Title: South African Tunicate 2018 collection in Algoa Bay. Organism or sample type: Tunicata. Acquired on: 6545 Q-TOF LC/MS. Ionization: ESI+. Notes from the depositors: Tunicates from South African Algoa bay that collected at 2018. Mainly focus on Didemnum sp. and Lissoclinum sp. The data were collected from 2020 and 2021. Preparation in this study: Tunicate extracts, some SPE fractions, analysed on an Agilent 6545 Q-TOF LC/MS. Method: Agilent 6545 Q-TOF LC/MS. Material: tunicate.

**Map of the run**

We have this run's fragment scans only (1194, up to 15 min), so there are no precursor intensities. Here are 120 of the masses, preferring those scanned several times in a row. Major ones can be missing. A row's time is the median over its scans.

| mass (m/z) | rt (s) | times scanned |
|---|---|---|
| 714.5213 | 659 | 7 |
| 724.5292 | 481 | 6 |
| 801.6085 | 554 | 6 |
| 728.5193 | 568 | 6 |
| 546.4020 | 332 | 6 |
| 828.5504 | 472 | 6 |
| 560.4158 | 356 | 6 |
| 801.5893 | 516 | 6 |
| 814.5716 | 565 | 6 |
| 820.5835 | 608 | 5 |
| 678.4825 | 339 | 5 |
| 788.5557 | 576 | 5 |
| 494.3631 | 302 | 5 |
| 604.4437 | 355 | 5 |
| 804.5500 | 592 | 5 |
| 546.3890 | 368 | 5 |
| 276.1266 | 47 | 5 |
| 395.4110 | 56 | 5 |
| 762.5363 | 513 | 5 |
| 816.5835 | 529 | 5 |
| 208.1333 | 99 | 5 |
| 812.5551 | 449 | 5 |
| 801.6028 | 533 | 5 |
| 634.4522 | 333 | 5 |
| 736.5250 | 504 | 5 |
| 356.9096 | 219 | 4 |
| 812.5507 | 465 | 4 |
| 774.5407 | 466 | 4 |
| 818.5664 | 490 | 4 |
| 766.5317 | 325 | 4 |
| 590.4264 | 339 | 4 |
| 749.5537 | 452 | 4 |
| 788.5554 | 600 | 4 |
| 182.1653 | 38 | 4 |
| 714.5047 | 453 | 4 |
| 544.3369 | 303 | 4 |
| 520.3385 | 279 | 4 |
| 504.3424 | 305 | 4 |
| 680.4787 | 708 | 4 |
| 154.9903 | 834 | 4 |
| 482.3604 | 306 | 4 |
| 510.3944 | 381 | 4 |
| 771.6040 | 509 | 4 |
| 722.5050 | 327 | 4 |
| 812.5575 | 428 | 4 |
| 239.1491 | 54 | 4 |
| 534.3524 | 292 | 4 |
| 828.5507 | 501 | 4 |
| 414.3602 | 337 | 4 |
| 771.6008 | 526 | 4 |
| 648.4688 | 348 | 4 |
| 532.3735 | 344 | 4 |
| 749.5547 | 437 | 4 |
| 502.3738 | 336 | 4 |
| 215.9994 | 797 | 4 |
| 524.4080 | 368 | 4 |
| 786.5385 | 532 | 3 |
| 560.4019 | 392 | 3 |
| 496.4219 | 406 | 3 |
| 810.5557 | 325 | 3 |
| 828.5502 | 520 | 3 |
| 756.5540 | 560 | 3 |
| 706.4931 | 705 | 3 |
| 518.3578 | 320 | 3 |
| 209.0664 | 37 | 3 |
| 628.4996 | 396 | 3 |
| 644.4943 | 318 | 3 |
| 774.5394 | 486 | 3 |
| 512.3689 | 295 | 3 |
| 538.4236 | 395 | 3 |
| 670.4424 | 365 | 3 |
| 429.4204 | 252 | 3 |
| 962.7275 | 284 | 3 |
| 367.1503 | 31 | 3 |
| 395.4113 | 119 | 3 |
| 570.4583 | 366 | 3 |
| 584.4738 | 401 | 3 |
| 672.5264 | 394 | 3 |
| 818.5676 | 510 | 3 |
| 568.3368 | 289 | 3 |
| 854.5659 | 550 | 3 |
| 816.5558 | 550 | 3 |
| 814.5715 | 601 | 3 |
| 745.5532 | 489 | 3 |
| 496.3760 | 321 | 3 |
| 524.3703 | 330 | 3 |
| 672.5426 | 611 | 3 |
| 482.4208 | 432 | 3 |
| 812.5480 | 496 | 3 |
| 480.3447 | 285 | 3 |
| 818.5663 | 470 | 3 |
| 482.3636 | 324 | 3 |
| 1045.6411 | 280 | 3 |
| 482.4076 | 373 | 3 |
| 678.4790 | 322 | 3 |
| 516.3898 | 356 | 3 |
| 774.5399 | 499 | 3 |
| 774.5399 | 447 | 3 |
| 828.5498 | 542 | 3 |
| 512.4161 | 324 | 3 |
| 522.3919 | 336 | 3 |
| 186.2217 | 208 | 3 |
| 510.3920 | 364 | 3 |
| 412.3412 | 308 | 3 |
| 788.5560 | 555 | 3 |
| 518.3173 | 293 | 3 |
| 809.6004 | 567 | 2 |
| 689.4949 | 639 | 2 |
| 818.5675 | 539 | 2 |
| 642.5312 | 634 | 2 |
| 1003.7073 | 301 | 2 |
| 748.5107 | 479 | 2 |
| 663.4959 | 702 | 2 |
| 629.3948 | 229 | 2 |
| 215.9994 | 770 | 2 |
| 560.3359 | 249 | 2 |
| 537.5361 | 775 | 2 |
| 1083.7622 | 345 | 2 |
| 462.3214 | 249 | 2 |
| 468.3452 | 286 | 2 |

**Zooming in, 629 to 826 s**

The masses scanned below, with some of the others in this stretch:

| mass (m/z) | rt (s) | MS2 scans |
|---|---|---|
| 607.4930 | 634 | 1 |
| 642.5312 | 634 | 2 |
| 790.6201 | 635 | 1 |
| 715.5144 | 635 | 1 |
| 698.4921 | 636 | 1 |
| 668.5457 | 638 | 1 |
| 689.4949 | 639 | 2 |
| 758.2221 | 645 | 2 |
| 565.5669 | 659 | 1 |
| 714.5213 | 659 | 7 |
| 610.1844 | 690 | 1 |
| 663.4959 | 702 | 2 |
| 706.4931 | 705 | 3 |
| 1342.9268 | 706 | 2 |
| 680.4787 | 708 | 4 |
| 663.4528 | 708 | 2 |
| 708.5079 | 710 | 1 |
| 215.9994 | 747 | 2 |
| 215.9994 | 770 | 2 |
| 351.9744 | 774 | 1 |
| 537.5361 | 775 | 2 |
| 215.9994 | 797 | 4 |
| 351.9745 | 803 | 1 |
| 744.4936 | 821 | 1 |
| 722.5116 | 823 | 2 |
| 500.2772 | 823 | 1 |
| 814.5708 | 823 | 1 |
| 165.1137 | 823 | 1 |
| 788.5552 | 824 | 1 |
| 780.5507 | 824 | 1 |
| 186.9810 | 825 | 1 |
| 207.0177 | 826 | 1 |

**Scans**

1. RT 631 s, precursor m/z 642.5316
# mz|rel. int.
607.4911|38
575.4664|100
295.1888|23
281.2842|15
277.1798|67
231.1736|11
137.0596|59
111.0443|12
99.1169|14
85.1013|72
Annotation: Likely formula C37H68O7 ([M+NH4]+, ion C37H72NO7+).
Peaks: m/z 85.1013 C6H13+; m/z 99.1169 C7H15+; m/z 111.0443 C6H7O2+; m/z 137.0596 C8H9O2+; m/z 231.1736 C16H23O+; m/z 277.1798 C17H25O3+; m/z 281.2842 C19H37O+; m/z 295.1888 C17H27O4+; m/z 575.4664 C36H63O5+; m/z 607.4911 C37H67O6+

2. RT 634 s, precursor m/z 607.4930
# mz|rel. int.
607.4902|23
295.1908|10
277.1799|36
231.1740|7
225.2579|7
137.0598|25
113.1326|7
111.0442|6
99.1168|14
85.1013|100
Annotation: Comes out with scan 1, and together they fit one molecule, C37H68O7, as [M+NH4]+ there and [M+H-H2O]+ here. So this ion is probably C37H67O6+.
Peaks: m/z 85.1013 C6H13+; m/z 99.1168 C7H15+; m/z 111.0442 C6H7O2+; m/z 113.1326 C8H17+; m/z 137.0598 C8H9O2+; m/z 225.2579 C16H33+; m/z 231.1740 C16H23O+; m/z 277.1799 C17H25O3+; m/z 295.1908 C17H27O4+; m/z 607.4902 precursor

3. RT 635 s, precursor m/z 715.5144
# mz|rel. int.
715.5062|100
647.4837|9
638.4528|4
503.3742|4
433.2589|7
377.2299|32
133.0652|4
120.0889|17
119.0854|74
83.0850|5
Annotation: Low-mass fragments fit 119.0854 C9H11+, 83.0850 C6H11+. No formula scored well. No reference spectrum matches.

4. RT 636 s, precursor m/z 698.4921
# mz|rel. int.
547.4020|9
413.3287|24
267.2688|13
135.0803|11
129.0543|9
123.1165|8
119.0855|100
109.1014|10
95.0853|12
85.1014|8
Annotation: Low-mass fragments fit 123.1165 C9H15+, 119.0855 C9H11+, 109.1014 C8H13+, 95.0853 C7H11+, 85.1014 C6H13+. No formula scored well. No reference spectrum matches.

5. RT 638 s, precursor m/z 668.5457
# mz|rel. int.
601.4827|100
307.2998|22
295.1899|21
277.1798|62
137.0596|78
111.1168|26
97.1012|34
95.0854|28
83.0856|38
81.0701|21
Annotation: Ion formula probably C39H74NO7+.
Peaks: m/z 81.0701 C6H9+; m/z 83.0856 C6H11+; m/z 95.0854 C7H11+; m/z 97.1012 C7H13+; m/z 111.1168 C8H15+; m/z 137.0596 C8H9O2+; m/z 277.1798 C17H25O3+; m/z 295.1899 C17H27O4+; m/z 307.2998 C21H39O+; m/z 601.4827 C38H65O5+

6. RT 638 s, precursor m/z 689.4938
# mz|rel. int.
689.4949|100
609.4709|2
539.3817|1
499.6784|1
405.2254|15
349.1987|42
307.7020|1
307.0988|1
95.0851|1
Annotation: Ion formula probably C39H70NaO8+.
Peaks: m/z 405.2254 C21H34NaO6+; m/z 689.4949 precursor

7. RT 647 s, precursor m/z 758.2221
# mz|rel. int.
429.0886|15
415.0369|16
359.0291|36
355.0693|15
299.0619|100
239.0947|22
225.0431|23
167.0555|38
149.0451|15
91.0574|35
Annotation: Reads as siloxane background ion.

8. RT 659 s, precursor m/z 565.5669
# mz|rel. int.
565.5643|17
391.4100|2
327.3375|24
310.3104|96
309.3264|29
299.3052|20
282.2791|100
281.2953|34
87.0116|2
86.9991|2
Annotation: Likely N-[2-(hexadecanoylamino)ethyl]octadecanamide, CCCCCCCCCCCCCCCCCC(=O)NCCNC(=O)CCCCCCCCCCCCCCC or a close isomer (C36H72N2O2, [M+H]+).
Peaks: m/z 281.2953 C18H37N2+; m/z 282.2791 C18H36NO+; m/z 299.3052 C18H39N2O+; m/z 309.3264 C20H41N2+; m/z 310.3104 C20H40NO+; m/z 327.3375 C20H43N2O+; m/z 565.5643 precursor

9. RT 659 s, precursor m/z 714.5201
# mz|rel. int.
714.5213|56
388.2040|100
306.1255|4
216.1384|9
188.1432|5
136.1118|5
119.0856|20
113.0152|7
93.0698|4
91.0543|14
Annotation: Low-mass fragments fit 119.0856 C9H11+, 91.0543 C7H7+. No formula scored well. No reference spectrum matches.

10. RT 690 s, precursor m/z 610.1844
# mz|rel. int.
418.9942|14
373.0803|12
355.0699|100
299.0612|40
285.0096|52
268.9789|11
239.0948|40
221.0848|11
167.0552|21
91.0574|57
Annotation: Reads as siloxane background ion.

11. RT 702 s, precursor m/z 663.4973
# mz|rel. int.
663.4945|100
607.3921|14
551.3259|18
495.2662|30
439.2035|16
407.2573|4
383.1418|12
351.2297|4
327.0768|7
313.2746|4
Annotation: Ion formula probably C41H68NaO5+. This ion alone may not settle the call.

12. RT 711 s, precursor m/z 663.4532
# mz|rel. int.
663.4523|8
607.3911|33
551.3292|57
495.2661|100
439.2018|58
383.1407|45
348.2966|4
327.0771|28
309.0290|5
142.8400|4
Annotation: [M+H]+ of C42H63O4P. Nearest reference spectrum Tris(2,4-di-tert-butylphenyl)phosphate, CC(C)(C)c1ccc(OP(=O)(Oc2ccc(C(C)(C)C)cc2C(C)(C)C)Oc2ccc(C(C)(C)C)cc2C(C)(C)C)c(C(C)(C)C)c1; the fit is partial, so an isomer is as likely.
Peaks: m/z 383.1407 C22H24O4P+; m/z 439.2018 C26H32O4P+; m/z 495.2661 C30H40O4P+; m/z 551.3292 C34H48O4P+; m/z 607.3911 C38H56O4P+; m/z 663.4523 precursor

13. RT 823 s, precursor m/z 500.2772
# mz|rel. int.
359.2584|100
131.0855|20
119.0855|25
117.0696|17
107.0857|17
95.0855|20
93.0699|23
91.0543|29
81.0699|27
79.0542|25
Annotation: Lipid: LPE 20:5 (C25H42NO7P, [M+H]+).
Peaks: m/z 79.0542 C6H7+; m/z 81.0699 C6H9+; m/z 91.0543 C7H7+; m/z 93.0699 C7H9+; m/z 95.0855 C7H11+; m/z 107.0857 C8H11+; m/z 117.0696 C9H9+; m/z 119.0855 C9H11+; m/z 131.0855 C10H11+; m/z 359.2584 C23H35O3+

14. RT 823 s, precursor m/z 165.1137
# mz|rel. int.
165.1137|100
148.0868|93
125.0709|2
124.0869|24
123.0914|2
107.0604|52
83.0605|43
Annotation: The ion is C8H13N4+.
Peaks: m/z 83.0605 C4H7N2+; m/z 107.0604 C6H7N2+; m/z 124.0869 C6H10N3+; m/z 148.0868 C8H10N3+; m/z 165.1137 precursor

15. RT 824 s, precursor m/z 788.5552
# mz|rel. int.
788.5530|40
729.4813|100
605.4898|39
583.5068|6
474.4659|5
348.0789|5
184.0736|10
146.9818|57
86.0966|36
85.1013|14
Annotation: Likely formula C44H80NO7P ([M+Na]+, ion C44H80NNaO7P+).
Peaks: m/z 85.1013 C6H13+; m/z 86.0966 C5H12N+; m/z 146.9818 C2H5NaO4P+; m/z 729.4813 C41H71NaO7P+; m/z 788.5530 precursor

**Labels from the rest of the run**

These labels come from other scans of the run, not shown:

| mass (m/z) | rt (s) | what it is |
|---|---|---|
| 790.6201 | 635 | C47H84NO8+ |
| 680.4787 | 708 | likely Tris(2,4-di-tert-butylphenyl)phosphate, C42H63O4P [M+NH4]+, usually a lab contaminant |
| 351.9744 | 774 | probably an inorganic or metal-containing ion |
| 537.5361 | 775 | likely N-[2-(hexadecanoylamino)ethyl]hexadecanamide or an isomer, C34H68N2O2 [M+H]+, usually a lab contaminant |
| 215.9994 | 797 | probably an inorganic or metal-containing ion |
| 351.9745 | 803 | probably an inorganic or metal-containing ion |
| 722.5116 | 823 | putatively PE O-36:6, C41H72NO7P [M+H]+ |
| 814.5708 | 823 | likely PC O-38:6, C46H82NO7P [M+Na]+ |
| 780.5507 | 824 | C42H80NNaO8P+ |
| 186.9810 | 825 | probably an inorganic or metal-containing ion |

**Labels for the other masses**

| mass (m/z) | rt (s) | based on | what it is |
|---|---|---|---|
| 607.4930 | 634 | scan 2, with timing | probably [M+H-H2O]+ of the molecule that gives 642.5312 (C37H68O7) |
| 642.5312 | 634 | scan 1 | probably C37H68O7 [M+NH4]+ |
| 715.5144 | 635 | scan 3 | not assigned |
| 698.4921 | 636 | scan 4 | not assigned |
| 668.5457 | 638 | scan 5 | tentatively C39H74NO7+ |
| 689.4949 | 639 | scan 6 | tentatively C39H70NaO8+ |
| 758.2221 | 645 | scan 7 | probably a siloxane background ion |
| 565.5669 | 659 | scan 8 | likely N-[2-(hexadecanoylamino)ethyl]octadecanamide or an isomer, C36H72N2O2 [M+H]+, usually a lab contaminant |
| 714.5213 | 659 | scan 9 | not assigned |
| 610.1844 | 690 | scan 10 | probably a siloxane background ion |
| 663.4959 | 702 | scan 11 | tentatively C41H68NaO5+ |
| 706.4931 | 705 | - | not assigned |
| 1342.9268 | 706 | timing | probably [2M+NH4]+ of the molecule that gives 680.4787 (likely Tris(2,4-di-tert-butylphenyl)phosphate), usually a lab contaminant |
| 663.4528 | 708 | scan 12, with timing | probably [M+H]+ of the molecule that gives 680.4787 (likely Tris(2,4-di-tert-butylphenyl)phosphate), usually a lab contaminant |
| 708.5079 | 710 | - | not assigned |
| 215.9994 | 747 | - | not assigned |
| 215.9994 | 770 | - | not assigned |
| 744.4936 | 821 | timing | probably [M+Na]+ of the molecule that gives 722.5116 (putatively PE O-36:6) |
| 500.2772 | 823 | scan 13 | LPE 20:5, C25H42NO7P [M+H]+ |
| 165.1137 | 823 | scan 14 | C8H13N4+ |
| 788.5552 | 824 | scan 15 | probably C44H80NO7P [M+Na]+ |
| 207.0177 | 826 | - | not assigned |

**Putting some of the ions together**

- At 634 s, 2 masses probably come from one molecule, C37H68O7: 642.5312 [M+NH4]+ and 607.4930 [M+H-H2O]+.
- At 708 s, 3 masses probably come from one molecule, likely Tris(2,4-di-tert-butylphenyl)phosphate (C42H63O4P), usually a lab contaminant: 680.4787 [M+NH4]+, 663.4528 [M+H]+ and 1342.9268 [2M+NH4]+.
- At 823 s, 2 masses probably come from one molecule, putatively PE O-36:6 (C41H72NO7P): 722.5116 [M+H]+ and 744.4936 [M+Na]+.